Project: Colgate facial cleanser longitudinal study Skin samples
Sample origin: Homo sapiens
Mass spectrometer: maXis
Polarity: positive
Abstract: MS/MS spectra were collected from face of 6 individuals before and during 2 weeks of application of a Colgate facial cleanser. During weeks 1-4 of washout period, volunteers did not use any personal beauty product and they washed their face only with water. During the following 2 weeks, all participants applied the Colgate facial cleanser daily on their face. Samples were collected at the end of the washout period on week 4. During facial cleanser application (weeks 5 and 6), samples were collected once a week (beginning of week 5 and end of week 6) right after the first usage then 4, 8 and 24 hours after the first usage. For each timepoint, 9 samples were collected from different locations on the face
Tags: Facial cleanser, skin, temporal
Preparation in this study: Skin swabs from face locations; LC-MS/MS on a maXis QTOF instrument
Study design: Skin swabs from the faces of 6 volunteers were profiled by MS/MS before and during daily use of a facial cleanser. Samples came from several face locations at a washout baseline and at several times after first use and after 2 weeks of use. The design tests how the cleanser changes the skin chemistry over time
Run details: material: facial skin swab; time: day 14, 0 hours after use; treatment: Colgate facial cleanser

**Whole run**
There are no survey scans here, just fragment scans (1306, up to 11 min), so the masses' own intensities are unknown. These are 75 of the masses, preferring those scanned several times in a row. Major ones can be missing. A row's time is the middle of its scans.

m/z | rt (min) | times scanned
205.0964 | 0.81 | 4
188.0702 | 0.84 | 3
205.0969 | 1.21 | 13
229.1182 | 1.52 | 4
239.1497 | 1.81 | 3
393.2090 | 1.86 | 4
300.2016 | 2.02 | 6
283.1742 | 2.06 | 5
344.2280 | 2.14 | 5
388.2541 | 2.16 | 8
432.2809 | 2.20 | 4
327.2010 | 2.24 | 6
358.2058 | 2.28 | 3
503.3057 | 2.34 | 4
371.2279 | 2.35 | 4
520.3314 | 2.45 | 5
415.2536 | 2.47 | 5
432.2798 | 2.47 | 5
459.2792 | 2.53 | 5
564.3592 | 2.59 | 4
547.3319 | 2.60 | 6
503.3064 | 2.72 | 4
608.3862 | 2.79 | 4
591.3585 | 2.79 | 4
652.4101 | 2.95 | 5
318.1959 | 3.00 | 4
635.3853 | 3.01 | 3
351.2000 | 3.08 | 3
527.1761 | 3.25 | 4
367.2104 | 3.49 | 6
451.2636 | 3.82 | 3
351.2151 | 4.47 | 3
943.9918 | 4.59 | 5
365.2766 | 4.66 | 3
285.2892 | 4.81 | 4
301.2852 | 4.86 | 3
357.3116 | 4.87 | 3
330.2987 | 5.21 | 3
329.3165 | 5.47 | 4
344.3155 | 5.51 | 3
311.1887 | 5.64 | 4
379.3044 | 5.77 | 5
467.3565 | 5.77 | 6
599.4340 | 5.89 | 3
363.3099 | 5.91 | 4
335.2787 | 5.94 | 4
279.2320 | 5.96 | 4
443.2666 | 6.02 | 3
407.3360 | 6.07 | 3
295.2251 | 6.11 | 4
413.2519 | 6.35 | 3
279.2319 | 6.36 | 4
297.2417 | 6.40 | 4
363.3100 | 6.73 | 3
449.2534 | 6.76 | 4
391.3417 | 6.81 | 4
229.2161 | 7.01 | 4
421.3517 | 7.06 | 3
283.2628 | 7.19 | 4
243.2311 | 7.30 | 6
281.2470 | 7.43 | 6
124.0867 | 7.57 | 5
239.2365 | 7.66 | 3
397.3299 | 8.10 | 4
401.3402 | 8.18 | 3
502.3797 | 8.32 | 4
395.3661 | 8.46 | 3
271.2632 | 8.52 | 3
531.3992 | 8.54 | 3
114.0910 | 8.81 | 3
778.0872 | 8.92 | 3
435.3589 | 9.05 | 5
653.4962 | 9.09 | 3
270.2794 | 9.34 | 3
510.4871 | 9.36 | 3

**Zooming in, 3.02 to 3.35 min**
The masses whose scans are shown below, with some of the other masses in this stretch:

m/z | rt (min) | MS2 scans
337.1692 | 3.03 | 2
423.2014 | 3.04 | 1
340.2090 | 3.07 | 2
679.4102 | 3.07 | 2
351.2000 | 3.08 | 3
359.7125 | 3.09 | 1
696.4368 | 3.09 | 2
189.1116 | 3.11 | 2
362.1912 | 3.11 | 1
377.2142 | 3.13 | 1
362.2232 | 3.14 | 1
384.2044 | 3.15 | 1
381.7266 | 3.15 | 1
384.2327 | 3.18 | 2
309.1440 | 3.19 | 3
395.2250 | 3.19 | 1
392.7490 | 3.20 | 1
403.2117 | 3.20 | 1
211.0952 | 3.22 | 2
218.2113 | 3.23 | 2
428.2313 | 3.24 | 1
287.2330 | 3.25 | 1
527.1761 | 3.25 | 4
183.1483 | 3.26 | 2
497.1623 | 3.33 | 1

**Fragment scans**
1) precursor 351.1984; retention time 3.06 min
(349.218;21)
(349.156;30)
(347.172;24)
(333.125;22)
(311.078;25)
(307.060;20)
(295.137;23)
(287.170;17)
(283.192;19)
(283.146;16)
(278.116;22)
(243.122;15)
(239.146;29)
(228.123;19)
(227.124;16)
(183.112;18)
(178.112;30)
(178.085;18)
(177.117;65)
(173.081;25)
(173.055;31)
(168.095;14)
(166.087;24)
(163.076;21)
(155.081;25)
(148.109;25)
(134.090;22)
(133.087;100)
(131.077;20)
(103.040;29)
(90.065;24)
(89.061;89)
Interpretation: Neutral losses: C4H8 to 295.137. Small ions: 89.061 C4H9O2+.

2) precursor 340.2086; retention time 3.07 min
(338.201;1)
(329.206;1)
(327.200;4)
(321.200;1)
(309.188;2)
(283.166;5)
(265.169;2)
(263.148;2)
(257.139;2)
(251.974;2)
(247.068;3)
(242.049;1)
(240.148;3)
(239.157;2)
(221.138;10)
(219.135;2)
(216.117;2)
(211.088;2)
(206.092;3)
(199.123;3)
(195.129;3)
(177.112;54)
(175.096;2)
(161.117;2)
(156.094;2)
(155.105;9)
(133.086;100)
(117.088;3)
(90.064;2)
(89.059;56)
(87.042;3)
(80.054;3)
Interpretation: Ion formula probably C18H30NO5+. This scan alone may not settle the call. (p = 0.76)

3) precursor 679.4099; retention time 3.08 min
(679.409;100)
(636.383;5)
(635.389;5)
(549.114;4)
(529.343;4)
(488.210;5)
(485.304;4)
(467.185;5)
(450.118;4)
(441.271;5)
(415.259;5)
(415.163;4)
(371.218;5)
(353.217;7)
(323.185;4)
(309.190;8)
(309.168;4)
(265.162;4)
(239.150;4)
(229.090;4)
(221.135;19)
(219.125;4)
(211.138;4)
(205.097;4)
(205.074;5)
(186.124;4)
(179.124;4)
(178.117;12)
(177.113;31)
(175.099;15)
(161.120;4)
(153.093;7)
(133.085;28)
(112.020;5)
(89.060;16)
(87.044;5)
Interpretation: Ion formula probably C30H63O16+. This scan alone may not settle the call.

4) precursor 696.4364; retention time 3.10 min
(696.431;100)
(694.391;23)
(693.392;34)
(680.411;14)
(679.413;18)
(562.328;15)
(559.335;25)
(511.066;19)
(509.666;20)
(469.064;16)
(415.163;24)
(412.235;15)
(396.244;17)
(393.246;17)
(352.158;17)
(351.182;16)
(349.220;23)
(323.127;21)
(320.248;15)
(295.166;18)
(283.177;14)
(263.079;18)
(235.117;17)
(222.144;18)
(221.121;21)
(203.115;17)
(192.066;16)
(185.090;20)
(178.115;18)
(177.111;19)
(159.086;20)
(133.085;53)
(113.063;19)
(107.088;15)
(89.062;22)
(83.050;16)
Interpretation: Ion formula probably C30H66NO16+. This scan alone may not settle the call.

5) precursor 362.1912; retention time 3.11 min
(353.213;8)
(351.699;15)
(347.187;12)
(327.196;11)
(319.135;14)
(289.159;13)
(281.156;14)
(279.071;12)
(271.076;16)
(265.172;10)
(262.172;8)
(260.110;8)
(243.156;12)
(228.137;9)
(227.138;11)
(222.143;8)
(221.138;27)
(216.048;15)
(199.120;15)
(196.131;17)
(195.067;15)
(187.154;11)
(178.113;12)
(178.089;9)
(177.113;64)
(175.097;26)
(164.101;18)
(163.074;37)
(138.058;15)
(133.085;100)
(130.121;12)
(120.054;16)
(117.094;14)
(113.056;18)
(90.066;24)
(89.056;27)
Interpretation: Ion formula probably C18H29NNaO5+. This ion alone may not settle the call. (p = 0.63).
Assigned peaks: 113.056 C4H10NaO2+; 175.097 C8H15O4+ loss of C10H14NNaO; 196.131 C9H19NNaO2+ loss of C9H10O3; 243.156 C11H24NaO4+ loss of C7H5NO

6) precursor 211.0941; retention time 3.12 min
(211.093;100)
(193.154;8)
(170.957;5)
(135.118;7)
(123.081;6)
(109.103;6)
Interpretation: Ion formula probably C9H16NaO4+. This scan alone may not settle the call.

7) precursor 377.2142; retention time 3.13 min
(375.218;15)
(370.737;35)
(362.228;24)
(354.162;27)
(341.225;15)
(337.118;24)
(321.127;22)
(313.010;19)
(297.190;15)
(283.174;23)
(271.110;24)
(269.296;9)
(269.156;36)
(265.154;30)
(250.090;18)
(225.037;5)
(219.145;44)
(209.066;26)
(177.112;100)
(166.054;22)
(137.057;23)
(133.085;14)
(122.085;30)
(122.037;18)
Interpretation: Ion formula probably C18H33O8+. This scan alone may not settle the call. Much of the strong signal is not assigned to this ion.

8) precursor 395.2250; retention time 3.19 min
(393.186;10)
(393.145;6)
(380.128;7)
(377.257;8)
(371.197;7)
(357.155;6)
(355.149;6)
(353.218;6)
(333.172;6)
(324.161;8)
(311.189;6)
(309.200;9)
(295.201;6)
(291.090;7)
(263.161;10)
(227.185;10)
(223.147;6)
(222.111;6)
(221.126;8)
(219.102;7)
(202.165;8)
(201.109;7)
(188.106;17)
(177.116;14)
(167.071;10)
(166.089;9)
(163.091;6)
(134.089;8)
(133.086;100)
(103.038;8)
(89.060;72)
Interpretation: Ion formula probably C18H35O9+. This scan alone may not settle the call. (p = 0.79).
Assigned peaks: 89.060 C4H9O2+; 103.038 C4H7O3+; 133.086 C6H13O3+; 167.071 C9H11O3+; 353.218 C16H33O8+ loss of C2H2O

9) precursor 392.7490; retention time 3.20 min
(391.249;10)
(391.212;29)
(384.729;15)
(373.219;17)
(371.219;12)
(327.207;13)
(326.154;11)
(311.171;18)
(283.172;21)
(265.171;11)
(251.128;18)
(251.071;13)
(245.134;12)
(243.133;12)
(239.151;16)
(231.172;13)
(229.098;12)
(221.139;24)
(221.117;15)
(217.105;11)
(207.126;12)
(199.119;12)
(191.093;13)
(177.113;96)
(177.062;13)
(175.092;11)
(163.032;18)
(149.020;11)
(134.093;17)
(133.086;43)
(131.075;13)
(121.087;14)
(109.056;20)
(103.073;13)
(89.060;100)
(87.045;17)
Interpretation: Small ions: 89.060 C4H9O2+, 87.045 C4H7O2+.

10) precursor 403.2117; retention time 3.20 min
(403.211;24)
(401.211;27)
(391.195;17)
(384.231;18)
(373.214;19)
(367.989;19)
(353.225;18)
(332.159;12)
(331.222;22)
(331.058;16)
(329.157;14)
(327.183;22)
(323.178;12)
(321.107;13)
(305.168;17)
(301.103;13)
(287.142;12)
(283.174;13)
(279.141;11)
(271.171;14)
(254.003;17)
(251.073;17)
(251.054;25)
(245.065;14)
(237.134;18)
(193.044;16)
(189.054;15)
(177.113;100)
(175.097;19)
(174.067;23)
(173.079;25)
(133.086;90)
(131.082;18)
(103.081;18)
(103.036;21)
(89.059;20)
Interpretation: Ion formula probably C23H31O6+.

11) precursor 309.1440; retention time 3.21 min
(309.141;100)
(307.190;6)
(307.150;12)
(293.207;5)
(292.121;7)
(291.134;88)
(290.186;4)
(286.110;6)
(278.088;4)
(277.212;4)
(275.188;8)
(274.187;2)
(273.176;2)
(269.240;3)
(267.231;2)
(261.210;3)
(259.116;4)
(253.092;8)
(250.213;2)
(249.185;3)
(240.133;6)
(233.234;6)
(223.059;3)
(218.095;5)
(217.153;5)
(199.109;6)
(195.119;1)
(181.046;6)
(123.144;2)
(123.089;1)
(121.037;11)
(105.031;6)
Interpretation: Neutral losses: H2O to 291.134. Candidate ion formulas, none certain: C15H21N2O5+, score 0.86. If right, neutral C15H20N2O5, [M+H]+. Assuming C15H21N2O5+: assigned ions: 291.134 C15H19N2O4+, 199.109 C9H15N2O3+.

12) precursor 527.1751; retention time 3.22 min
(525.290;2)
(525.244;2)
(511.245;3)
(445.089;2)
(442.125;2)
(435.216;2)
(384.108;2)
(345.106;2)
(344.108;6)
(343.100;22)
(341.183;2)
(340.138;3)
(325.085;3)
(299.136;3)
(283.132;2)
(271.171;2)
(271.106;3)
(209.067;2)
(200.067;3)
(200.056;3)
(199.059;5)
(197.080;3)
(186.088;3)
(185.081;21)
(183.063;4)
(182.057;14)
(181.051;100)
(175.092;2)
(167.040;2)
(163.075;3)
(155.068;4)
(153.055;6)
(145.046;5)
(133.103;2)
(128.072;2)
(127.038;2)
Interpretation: Ion formula C24H31O13+; adduct and structure open.

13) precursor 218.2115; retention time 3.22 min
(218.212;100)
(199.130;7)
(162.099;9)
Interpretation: Ion formula C12H28NO2+; adduct and structure open. This scan alone may not settle the call.

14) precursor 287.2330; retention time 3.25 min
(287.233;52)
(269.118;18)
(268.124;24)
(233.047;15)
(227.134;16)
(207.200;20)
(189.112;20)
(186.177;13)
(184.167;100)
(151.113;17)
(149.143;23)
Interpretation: Ion formula probably C15H31N2O3+. This scan alone may not settle the call. Much of the strong signal is not assigned to this ion.

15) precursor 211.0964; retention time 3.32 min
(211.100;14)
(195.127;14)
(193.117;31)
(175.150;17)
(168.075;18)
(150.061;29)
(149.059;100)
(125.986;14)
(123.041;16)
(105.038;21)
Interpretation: Ion formula C11H15O4+; adduct and structure open. This scan alone may not settle the call. Much of the strong signal is not assigned to this ion.

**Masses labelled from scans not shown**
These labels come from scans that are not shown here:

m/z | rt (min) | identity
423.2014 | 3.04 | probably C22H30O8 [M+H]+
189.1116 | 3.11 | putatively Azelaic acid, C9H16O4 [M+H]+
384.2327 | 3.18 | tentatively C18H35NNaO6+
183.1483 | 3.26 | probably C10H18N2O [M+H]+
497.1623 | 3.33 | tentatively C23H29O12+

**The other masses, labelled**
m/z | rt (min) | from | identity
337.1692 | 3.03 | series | probably an ethoxylated polymer, in a series with steps of C2H4O
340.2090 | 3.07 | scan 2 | tentatively C18H30NO5+
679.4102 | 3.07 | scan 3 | tentatively C30H63O16+, in a PEG-type series, so probably a contaminant
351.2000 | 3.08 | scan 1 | unknown
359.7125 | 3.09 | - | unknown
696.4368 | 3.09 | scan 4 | tentatively C30H66NO16+, in a PEG-type series, so probably a contaminant
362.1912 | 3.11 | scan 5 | tentatively C18H29NNaO5+, in a PEG-type series, so probably a contaminant
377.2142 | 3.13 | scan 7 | tentatively C18H33O8+ (the spectrum may be mixed)
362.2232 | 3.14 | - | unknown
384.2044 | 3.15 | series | probably an ethoxylated polymer, in a series with steps of C2H4O
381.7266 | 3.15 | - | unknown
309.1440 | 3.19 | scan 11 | unknown
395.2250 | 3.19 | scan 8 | tentatively C18H35O9+
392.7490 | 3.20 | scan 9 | unknown
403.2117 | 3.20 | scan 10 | tentatively C23H31O6+
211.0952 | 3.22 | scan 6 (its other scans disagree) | tentatively C9H16NaO4+
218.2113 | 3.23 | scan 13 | probably C12H28NO2+
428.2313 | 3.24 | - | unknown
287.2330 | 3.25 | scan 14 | tentatively C15H31N2O3+ (the spectrum may be mixed)
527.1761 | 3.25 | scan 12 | probably C24H31O13+